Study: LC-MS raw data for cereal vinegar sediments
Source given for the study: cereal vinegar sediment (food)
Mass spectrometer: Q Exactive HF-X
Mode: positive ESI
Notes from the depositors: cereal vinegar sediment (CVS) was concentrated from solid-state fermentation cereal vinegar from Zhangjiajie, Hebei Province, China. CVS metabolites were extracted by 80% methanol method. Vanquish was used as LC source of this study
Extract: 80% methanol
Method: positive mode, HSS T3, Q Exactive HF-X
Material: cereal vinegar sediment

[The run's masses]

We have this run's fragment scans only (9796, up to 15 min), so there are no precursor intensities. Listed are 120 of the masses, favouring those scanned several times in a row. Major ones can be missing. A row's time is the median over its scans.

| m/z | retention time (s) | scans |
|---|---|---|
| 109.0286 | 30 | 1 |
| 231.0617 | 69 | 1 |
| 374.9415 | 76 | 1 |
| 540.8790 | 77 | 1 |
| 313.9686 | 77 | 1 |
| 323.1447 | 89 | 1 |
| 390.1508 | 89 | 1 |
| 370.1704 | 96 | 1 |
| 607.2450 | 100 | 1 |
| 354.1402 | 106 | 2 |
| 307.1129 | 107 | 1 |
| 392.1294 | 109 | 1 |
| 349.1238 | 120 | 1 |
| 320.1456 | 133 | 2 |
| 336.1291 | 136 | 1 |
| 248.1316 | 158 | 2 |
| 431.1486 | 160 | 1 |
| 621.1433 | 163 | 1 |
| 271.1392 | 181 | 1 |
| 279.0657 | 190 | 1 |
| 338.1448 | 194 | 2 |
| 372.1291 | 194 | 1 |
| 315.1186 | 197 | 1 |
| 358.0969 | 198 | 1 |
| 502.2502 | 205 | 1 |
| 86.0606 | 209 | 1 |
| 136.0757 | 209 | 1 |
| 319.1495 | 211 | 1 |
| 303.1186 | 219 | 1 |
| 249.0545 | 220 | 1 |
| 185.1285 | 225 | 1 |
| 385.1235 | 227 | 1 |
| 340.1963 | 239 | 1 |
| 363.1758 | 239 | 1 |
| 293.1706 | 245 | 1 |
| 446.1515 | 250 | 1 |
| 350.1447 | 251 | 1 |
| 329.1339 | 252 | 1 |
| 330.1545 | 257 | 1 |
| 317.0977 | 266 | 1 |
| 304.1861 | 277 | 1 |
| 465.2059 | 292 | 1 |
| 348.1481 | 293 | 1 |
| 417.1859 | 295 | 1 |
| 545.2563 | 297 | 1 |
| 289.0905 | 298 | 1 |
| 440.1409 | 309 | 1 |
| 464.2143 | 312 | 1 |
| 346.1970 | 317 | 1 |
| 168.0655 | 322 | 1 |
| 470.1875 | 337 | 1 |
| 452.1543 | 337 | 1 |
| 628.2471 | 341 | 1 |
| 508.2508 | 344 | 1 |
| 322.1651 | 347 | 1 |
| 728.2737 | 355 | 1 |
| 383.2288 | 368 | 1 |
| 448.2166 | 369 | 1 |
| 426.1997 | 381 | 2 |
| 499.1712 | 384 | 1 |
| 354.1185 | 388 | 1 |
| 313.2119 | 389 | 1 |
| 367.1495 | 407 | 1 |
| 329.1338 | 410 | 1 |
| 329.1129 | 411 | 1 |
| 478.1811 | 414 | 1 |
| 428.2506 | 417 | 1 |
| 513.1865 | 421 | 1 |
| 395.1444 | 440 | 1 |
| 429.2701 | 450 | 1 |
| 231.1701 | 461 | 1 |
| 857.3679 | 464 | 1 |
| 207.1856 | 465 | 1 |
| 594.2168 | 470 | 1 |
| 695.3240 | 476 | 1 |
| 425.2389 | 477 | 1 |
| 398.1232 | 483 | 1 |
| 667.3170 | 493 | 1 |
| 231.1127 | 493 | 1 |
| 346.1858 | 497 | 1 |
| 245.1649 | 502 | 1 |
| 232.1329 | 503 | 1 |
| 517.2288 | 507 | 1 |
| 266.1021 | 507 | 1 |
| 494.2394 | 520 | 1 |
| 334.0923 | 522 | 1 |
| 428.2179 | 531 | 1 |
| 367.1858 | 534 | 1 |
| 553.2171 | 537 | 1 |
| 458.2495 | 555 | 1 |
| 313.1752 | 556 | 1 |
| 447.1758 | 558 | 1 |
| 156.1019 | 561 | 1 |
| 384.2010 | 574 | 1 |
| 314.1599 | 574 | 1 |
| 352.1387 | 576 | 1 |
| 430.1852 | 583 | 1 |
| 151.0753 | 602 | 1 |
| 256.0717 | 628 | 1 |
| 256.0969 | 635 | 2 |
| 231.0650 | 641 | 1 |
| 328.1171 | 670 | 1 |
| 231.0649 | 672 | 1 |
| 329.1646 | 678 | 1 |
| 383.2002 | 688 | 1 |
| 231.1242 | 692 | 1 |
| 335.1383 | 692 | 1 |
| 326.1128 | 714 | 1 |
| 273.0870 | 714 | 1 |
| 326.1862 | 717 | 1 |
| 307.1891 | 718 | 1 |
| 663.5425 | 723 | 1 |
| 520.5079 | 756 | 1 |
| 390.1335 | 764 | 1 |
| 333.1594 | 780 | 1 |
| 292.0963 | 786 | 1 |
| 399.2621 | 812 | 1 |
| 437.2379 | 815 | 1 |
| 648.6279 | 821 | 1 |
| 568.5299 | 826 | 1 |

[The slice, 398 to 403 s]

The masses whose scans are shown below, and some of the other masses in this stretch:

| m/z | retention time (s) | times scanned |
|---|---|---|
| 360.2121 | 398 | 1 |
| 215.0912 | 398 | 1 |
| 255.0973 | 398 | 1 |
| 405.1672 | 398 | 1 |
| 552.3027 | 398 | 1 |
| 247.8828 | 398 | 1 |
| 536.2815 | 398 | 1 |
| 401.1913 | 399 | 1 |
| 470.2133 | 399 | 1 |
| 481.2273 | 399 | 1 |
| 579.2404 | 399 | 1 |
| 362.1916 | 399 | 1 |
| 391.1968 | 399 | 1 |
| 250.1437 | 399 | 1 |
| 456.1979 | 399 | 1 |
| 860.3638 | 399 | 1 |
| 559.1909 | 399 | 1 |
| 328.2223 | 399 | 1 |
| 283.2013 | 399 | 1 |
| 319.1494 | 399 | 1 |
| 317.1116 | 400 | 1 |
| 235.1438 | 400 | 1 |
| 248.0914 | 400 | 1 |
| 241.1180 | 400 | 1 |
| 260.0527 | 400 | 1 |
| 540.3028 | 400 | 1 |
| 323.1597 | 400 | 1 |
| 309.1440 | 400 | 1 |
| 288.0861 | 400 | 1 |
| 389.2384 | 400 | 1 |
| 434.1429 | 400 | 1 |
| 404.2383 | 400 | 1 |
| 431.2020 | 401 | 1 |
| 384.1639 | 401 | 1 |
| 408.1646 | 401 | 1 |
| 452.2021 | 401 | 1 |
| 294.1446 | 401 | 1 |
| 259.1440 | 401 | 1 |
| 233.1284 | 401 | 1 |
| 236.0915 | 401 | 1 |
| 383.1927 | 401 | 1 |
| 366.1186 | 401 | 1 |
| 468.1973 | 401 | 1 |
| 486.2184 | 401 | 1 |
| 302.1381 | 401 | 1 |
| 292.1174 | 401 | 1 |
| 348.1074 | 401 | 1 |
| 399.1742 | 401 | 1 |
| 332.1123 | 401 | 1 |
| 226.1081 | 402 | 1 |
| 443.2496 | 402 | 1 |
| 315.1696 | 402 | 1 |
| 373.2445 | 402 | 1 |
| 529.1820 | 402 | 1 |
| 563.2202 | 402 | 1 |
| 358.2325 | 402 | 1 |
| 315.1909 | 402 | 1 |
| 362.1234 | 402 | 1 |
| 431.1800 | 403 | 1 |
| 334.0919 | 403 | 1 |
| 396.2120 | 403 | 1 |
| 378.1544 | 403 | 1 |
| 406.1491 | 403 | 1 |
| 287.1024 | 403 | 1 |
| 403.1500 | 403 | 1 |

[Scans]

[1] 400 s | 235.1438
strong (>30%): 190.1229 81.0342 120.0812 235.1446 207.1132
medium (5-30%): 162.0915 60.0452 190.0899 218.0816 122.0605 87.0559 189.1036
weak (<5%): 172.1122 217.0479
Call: Ion formula C13H19N2O2+; adduct and structure open. Confidence 0.98.
Peaks: 60.0452 = C2H6NO+; 81.0342 = C5H5O+; 87.0559 = C3H7N2O+; 120.0812 = C8H10N+; 122.0605 = C7H8NO+; 162.0915 = C10H12NO+; 172.1122 = C12H14N+; 189.1036 = C11H13N2O+; 190.1229 = C12H16NO+; 207.1132 = C11H15N2O2+; 235.1446 = C13H19N2O2+ precursor

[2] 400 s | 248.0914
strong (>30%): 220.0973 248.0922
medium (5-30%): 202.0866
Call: Ion formula C13H14NO4+; adduct and structure open. Confidence 1.00.
Peaks: 202.0866 = C12H12NO2+; 220.0973 = C12H14NO3+; 248.0922 = C13H14NO4+ precursor

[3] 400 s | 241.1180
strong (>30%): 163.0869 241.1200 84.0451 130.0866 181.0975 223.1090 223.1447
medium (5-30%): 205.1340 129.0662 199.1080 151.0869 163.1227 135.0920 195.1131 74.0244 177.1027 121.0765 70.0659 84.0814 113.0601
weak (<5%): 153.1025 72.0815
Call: C11H17N2O4+; most likely C11H16N2O4 as [M+H]+. No structure assigned. Confidence 0.89.
Peaks: 70.0659 = C4H8N+; 72.0815 = C4H10N+; 74.0244 = C2H4NO2+; 84.0451 = C4H6NO+; 84.0814 = C5H10N+; 113.0601 = C6H9O2+; 121.0765 = C7H9N2+; 129.0662 = C5H9N2O2+; 130.0866 = C6H12NO2+; 135.0920 = C8H11N2+; 151.0869 = C8H11N2O+; 153.1025 = C8H13N2O+; 163.0869 = C9H11N2O+; 177.1027 = C10H13N2O+; 181.0975 = C9H13N2O2+; 195.1131 = C10H15N2O2+; 199.1080 = C9H15N2O3+; 223.1090 = C11H15N2O3+; 241.1200 = C11H17N2O4+ precursor

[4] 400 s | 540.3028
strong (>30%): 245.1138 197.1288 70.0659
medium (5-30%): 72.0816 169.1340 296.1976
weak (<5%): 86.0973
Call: C25H42N5O8+; most likely C25H41N5O8 as [M+H]+. No structure assigned. Confidence 0.99.
Structure candidates for C25H41N5O8 [M+H]+, most likely first: CC(C)C(N)C(=O)N1CCCC1C(=O)NC(C(=O)N1CCCC1C(=O)NC(CCC(=O)O)C(=O)O)C(C)C (in silico) (17%); not listed (83%)
Peaks: 70.0659 = C4H8N+; 72.0816 = C4H10N+; 86.0973 = C5H12N+; 169.1340 = C9H17N2O+; 197.1288 = C10H17N2O2+; 245.1138 = C10H17N2O5+; 296.1976 = C15H26N3O3+

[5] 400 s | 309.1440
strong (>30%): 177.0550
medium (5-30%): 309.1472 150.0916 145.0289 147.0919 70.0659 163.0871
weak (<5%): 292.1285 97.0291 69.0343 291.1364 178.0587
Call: C15H21N2O5+; most likely C15H20N2O5 as [M+H]+. No structure assigned. Confidence 0.97.
Peaks: 69.0343 = C4H5O+; 70.0659 = C4H8N+; 97.0291 = C5H5O2+; 145.0289 = C9H5O2+; 147.0919 = C9H11N2+; 150.0916 = C9H12NO+; 163.0871 = C9H11N2O+; 177.0550 = C10H9O3+; 291.1364 = C15H19N2O4+; 309.1472 = C15H21N2O5+ precursor

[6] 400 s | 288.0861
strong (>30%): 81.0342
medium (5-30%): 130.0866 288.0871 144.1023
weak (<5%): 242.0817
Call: Best ion formula, uncertain: C15H14NO5+. Confidence 0.84.
Peaks: 81.0342 = C5H5O+; 242.0817 = C14H12NO3+; 288.0871 = C15H14NO5+ precursor

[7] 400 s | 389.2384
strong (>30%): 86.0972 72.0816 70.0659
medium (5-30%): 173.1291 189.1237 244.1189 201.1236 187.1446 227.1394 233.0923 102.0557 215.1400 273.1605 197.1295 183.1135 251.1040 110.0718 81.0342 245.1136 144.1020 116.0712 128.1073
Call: Best ion formula, uncertain: C17H33N4O6+. Confidence 0.53.
Peaks: 70.0659 = C4H8N+; 72.0816 = C4H10N+; 81.0342 = C5H5O+; 86.0972 = C5H12N+; 102.0557 = C4H8NO2+; 110.0718 = C5H8N3+; 116.0712 = C5H10NO2+; 128.1073 = C7H14NO+; 144.1020 = C7H14NO2+; 173.1291 = C8H17N2O2+; 183.1135 = C9H15N2O2+; 187.1446 = C9H19N2O2+; 189.1237 = C8H17N2O3+; 197.1295 = C10H17N2O2+; 201.1236 = C9H17N2O3+; 215.1400 = C10H19N2O3+; 227.1394 = C11H19N2O3+; 244.1189 = C11H18NO5+; 245.1136 = C10H17N2O5+; 273.1605 = C16H21N2O2+

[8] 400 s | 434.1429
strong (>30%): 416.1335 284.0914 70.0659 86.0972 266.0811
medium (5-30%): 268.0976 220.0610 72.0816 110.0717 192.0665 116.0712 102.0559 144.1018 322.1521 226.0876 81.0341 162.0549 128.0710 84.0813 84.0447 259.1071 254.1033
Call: Precursor loses H2O to 416.1335. Small ions: 128.0710 C6H10NO2+, 116.0712 C5H10NO2+, 110.0717 C5H8N3+, 102.0559 C4H8NO2+, 86.0972 C5H12N+, 84.0813 C5H10N+, 84.0447 C4H6NO+, 81.0341 C5H5O+, 72.0816 C4H10N+, 70.0659 C4H8N+. Possible markers: 110.0717 (histidine immonium), 86.0972 (leucine or isoleucine immonium), 70.0659 (proline immonium). Formula candidates: C15H25N5O8P+, score 0.39.

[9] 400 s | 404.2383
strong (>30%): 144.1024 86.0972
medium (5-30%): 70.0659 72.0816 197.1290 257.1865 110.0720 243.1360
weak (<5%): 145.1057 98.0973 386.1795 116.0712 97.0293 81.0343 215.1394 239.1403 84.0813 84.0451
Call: Best ion formula, uncertain: C18H34N3O7+. This ion alone may not settle the call. Confidence 0.73.
Peaks: 70.0659 = C4H8N+; 72.0816 = C4H10N+; 81.0343 = C5H5O+; 84.0451 = C4H6NO+; 84.0813 = C5H10N+; 86.0972 = C5H12N+; 97.0293 = C5H5O2+; 98.0973 = C6H12N+; 110.0720 = C5H8N3+; 116.0712 = C5H10NO2+; 144.1024 = C7H14NO2+; 197.1290 = C10H17N2O2+; 215.1394 = C10H19N2O3+; 239.1403 = C12H19N2O3+; 257.1865 = C13H25N2O3+

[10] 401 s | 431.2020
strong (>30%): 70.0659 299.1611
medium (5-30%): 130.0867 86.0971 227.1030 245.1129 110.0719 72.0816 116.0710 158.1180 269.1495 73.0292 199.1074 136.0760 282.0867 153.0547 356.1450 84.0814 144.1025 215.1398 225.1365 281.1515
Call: Precursor loses C5H8O4 to 299.1611. Small ions: 158.1180 C8H16NO2+, 144.1025 C7H14NO2+, 136.0760 C8H10NO+, 130.0867 C6H12NO2+, 116.0710 C5H10NO2+, 110.0719 C5H8N3+, 86.0971 C5H12N+, 84.0814 C5H10N+, 73.0292 C3H5O2+, 72.0816 C4H10N+, 70.0659 C4H8N+. Possible markers: 110.0719 (histidine immonium), 86.0971 (leucine or isoleucine immonium), 70.0659 (proline immonium).

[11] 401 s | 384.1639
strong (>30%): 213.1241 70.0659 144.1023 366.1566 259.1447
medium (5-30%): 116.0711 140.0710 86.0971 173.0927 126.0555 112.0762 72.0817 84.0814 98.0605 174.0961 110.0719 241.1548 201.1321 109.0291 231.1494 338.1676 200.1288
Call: Small ions: 173.0927 C7H13N2O3+, 144.1023 C7H14NO2+, 140.0710 C7H10NO2+, 126.0555 C6H8NO2+, 116.0711 C5H10NO2+, 112.0762 C6H10NO+, 110.0719 C5H8N3+, 109.0291 C6H5O2+, 98.0605 C5H8NO+, 86.0971 C5H12N+, 84.0814 C5H10N+, 72.0817 C4H10N+, 70.0659 C4H8N+. Possible markers: 86.0971 (leucine or isoleucine immonium), 70.0659 (proline immonium). Formula candidates: C17H23N5NaO4+, score 0.13.

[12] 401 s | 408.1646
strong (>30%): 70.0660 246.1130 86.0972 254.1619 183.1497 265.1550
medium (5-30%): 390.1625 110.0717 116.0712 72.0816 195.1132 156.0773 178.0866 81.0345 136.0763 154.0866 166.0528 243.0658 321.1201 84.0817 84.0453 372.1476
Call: Precursor loses C6H10O5 to 246.1130. Small ions: 156.0773 C6H10N3O2+, 154.0866 C8H12NO2+, 136.0763 C8H10NO+, 116.0712 C5H10NO2+, 110.0717 C5H8N3+, 86.0972 C5H12N+, 84.0817 C5H10N+, 84.0453 C4H6NO+, 81.0345 C5H5O+, 72.0816 C4H10N+, 70.0660 C4H8N+. Possible markers: 110.0717 (histidine immonium), 86.0972 (leucine or isoleucine immonium), 70.0660 (proline immonium).

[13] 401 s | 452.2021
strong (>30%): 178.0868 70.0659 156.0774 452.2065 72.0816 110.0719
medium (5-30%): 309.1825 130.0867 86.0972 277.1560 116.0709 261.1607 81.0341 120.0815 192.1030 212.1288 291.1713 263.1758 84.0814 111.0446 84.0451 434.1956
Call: Best ion formula, uncertain: C19H31N3NaO8+. This ion alone may not settle the call. Confidence 0.65.
Peaks: 70.0659 = C4H8N+; 72.0816 = C4H10N+; 81.0341 = C5H5O+; 84.0451 = C4H6NO+; 84.0814 = C5H10N+; 86.0972 = C5H12N+; 110.0719 = C5H8N3+; 111.0446 = C6H7O2+; 116.0709 = C5H10NO2+; 120.0815 = C8H10N+; 130.0867 = C6H12NO2+; 156.0774 = C6H10N3O2+; 178.0868 = C10H12NO2+; 192.1030 = C11H14NO2+; 212.1288 = C11H18NO3+; 261.1607 = C15H21N2O2+; 263.1758 = C15H23N2O2+; 277.1560 = C15H21N2O3+; 291.1713 = C16H23N2O3+; 309.1825 = C16H25N2O4+; 452.2065 = C19H31N3NaO8+ precursor

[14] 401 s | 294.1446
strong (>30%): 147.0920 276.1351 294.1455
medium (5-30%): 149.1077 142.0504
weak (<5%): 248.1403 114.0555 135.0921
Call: Ion formula C14H20N3O4+; adduct and structure open. Confidence 0.98.
Peaks: 114.0555 = C5H8NO2+; 135.0921 = C8H11N2+; 142.0504 = C6H8NO3+; 147.0920 = C9H11N2+; 149.1077 = C9H13N2+; 248.1403 = C13H18N3O2+; 276.1351 = C14H18N3O3+; 294.1455 = C14H20N3O4+ precursor

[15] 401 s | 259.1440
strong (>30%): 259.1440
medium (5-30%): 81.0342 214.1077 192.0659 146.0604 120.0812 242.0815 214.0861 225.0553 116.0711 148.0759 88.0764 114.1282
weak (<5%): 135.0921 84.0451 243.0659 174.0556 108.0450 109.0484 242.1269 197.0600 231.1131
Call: Precursor loses C2H4 to 231.1131, C2H7N to 214.0861. Small ions: 135.0921 C8H11N2+, 120.0812 C8H10N+, 116.0711 C5H10NO2+, 114.1282 C7H16N+, 108.0450 C6H6NO+, 88.0764 C4H10NO+, 84.0451 C4H6NO+, 81.0342 C5H5O+. Possible markers: 120.0812 (phenylalanine immonium), 84.0451 (glutamate or glutamine fragment).

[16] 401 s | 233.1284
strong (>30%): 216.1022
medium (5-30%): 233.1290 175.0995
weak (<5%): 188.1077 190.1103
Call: Ion formula C13H17N2O2+; adduct and structure open. Confidence 0.93.
Peaks: 188.1077 = C12H14NO+; 216.1022 = C13H14NO2+; 233.1290 = C13H17N2O2+ precursor

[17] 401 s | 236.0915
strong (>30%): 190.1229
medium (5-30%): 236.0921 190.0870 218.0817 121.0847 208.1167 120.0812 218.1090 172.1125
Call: Best ion formula, uncertain: C12H14NO4+. Some main peaks are unassigned, so the spectrum may be mixed.

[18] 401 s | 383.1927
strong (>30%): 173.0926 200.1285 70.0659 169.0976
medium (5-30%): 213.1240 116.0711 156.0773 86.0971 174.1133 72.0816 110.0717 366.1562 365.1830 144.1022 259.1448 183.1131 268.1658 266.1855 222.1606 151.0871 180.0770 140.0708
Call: Precursor loses H2O to 365.1830. Small ions: 174.1133 C8H16NO3+, 173.0926 C7H13N2O3+, 156.0773 C6H10N3O2+, 151.0871 C8H11N2O+, 144.1022 C7H14NO2+, 116.0711 C5H10NO2+, 110.0717 C5H8N3+, 86.0971 C5H12N+, 72.0816 C4H10N+, 70.0659 C4H8N+. Possible markers: 86.0971 (leucine or isoleucine immonium), 70.0659 (proline immonium). Formula candidates: C17H27N4O6+, score 0.42.

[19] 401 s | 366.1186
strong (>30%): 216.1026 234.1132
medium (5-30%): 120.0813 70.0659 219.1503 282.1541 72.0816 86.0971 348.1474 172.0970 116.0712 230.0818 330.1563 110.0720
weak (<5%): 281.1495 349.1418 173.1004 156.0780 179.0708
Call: Best ion formula, uncertain: C17H20NO8+. This ion alone may not settle the call. Confidence 0.60.
Peaks: 70.0659 = C4H8N+; 72.0816 = C4H10N+; 86.0971 = C5H12N+; 116.0712 = C5H10NO2+; 120.0813 = C8H10N+; 172.0970 = C8H14NO3+; 179.0708 = C10H11O3+; 216.1026 = C13H14NO2+; 230.0818 = C13H12NO3+; 234.1132 = C13H16NO3+

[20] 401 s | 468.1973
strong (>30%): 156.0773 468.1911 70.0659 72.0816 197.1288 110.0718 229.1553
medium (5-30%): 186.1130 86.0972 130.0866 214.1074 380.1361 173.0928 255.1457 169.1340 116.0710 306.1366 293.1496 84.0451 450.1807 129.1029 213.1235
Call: Small ions: 173.0928 C7H13N2O3+, 169.1340 C9H17N2O+, 156.0773 C6H10N3O2+, 130.0866 C6H12NO2+, 129.1029 C6H13N2O+, 116.0710 C5H10NO2+, 110.0718 C5H8N3+, 86.0972 C5H12N+, 84.0451 C4H6NO+, 72.0816 C4H10N+, 70.0659 C4H8N+. Possible markers: 110.0718 (histidine immonium), 86.0972 (leucine or isoleucine immonium), 70.0659 (proline immonium). Formula candidates: C21H30N3O9+, score 0.36.

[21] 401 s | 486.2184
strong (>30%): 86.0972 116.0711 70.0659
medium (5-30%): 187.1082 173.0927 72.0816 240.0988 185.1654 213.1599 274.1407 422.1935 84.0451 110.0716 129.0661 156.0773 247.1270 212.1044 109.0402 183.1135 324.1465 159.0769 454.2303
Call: Small ions: 173.0927 C7H13N2O3+, 159.0769 C6H11N2O3+, 156.0773 C6H10N3O2+, 129.0661 C5H9N2O2+, 116.0711 C5H10NO2+, 110.0716 C5H8N3+, 109.0402 C5H5N2O+, 86.0972 C5H12N+, 84.0451 C4H6NO+, 72.0816 C4H10N+, 70.0659 C4H8N+. Possible markers: 86.0972 (leucine or isoleucine immonium), 70.0659 (proline immonium).

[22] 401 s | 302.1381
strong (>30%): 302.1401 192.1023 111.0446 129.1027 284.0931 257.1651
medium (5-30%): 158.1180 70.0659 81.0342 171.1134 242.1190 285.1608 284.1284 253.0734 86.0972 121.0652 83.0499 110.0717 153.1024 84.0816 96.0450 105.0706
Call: Best ion formula, uncertain: C17H20NO4+. Confidence 0.82.
Peaks: 70.0659 = C4H8N+; 81.0342 = C5H5O+; 83.0499 = C5H7O+; 84.0816 = C5H10N+; 86.0972 = C5H12N+; 96.0450 = C5H6NO+; 105.0706 = C8H9+; 111.0446 = C6H7O2+; 121.0652 = C8H9O+; 192.1023 = C11H14NO2+; 242.1190 = C15H16NO2+; 284.1284 = C17H18NO3+; 302.1401 = C17H20NO4+ precursor

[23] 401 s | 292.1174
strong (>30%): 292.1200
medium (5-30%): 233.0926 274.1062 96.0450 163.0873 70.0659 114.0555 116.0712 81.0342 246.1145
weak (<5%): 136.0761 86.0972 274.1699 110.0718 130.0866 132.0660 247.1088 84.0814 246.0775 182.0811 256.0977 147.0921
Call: Ion formula C15H18NO5+; adduct and structure open. A better scan would help confirm this. Confidence 0.90.
Peaks: 70.0659 = C4H8N+; 81.0342 = C5H5O+; 84.0814 = C5H10N+; 86.0972 = C5H12N+; 96.0450 = C5H6NO+; 114.0555 = C5H8NO2+; 116.0712 = C5H10NO2+; 130.0866 = C6H12NO2+; 132.0660 = C5H10NO3+; 136.0761 = C8H10NO+; 182.0811 = C9H12NO3+; 246.0775 = C13H12NO4+; 246.1145 = C14H16NO3+; 256.0977 = C15H14NO3+; 292.1200 = C15H18NO5+ precursor

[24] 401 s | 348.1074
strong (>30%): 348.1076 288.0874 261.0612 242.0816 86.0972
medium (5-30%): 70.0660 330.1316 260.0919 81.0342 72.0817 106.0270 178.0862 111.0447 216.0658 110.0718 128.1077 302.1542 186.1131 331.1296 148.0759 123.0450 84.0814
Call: Best ion formula, uncertain: C17H18NO7+. Confidence 0.73.
Peaks: 70.0660 = C4H8N+; 72.0817 = C4H10N+; 81.0342 = C5H5O+; 84.0814 = C5H10N+; 86.0972 = C5H12N+; 111.0447 = C6H7O2+; 123.0450 = C7H7O2+; 148.0759 = C9H10NO+; 178.0862 = C10H12NO2+; 216.0658 = C12H10NO3+; 242.0816 = C14H12NO3+; 260.0919 = C14H14NO4+; 288.0874 = C15H14NO5+; 348.1076 = C17H18NO7+ precursor

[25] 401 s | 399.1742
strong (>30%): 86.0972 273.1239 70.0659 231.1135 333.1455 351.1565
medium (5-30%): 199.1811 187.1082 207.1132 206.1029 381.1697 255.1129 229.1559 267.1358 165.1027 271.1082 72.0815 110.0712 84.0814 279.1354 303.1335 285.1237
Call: Small ions: 165.1027 C9H13N2O+, 110.0712 C5H8N3+, 86.0972 C5H12N+, 84.0814 C5H10N+, 72.0815 C4H10N+, 70.0659 C4H8N+. Possible markers: 86.0972 (leucine or isoleucine immonium), 70.0659 (proline immonium).

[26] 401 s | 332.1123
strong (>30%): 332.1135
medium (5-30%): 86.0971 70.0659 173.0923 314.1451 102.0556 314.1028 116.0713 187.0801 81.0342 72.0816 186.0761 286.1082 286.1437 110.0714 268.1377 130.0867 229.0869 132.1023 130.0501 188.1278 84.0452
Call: Best ion formula, uncertain: C17H18NO6+. This ion alone may not settle the call. Confidence 0.71.
Peaks: 70.0659 = C4H8N+; 72.0816 = C4H10N+; 81.0342 = C5H5O+; 84.0452 = C4H6NO+; 86.0971 = C5H12N+; 102.0556 = C4H8NO2+; 116.0713 = C5H10NO2+; 130.0501 = C5H8NO3+; 130.0867 = C6H12NO2+; 186.0761 = C8H12NO4+; 229.0869 = C14H13O3+; 286.1082 = C16H16NO4+; 314.1028 = C17H16NO5+; 332.1135 = C17H18NO6+ precursor

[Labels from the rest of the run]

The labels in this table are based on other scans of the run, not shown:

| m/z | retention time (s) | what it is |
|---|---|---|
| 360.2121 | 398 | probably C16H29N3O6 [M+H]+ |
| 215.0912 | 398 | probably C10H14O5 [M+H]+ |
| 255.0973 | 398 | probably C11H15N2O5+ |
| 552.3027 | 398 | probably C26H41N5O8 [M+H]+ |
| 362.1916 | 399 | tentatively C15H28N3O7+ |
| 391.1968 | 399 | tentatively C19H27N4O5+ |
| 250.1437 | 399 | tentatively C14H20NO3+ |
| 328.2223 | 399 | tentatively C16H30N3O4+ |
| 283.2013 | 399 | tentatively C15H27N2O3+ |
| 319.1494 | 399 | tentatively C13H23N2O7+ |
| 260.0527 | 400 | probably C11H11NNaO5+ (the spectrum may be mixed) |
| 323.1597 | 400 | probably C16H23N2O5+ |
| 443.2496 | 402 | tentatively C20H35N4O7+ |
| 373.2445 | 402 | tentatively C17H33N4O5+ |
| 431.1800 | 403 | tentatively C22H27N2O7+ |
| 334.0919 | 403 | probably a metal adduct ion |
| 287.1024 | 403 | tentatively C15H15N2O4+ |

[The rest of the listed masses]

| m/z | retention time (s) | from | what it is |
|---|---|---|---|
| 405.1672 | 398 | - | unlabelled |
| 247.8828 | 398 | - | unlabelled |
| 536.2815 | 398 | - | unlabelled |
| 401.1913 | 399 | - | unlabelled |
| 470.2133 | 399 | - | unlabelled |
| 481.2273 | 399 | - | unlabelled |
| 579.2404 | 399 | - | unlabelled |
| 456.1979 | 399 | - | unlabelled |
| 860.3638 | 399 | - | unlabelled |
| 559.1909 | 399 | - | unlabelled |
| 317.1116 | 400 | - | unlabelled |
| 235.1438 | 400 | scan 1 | C13H19N2O2+ |
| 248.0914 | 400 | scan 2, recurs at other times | C13H14NO4+ (perhaps background, or a peak's tail) |
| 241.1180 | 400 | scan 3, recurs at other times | probably C11H16N2O4 [M+H]+ (perhaps background, or a peak's tail) |
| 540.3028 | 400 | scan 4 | probably C25H41N5O8 [M+H]+ |
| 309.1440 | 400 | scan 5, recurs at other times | probably C15H20N2O5 [M+H]+ (perhaps background, or a peak's tail) |
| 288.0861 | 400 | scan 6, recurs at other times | tentatively C15H14NO5+ (perhaps background, or a peak's tail) |
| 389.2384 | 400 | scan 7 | tentatively C17H33N4O6+ |
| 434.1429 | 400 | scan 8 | unlabelled |
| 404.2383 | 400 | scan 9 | tentatively C18H34N3O7+ |
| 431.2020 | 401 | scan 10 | unlabelled |
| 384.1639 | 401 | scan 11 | unlabelled |
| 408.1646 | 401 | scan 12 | unlabelled |
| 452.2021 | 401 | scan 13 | tentatively C19H31N3NaO8+ |
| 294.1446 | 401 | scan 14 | C14H20N3O4+ |
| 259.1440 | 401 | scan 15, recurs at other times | unlabelled (perhaps background, or a peak's tail) |
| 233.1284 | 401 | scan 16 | C13H17N2O2+ |
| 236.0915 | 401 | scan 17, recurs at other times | tentatively C12H14NO4+ (the spectrum may be mixed) (perhaps background, or a peak's tail) |
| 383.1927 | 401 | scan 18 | unlabelled |
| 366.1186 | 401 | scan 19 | tentatively C17H20NO8+ |
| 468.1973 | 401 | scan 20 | unlabelled |
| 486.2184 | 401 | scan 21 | unlabelled |
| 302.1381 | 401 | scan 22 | tentatively C17H20NO4+ |
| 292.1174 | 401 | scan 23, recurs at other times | probably C15H18NO5+ (perhaps background, or a peak's tail) |
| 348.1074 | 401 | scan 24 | tentatively C17H18NO7+ |
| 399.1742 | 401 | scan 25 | unlabelled |
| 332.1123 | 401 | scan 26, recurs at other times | tentatively C17H18NO6+ (perhaps background, or a peak's tail) |
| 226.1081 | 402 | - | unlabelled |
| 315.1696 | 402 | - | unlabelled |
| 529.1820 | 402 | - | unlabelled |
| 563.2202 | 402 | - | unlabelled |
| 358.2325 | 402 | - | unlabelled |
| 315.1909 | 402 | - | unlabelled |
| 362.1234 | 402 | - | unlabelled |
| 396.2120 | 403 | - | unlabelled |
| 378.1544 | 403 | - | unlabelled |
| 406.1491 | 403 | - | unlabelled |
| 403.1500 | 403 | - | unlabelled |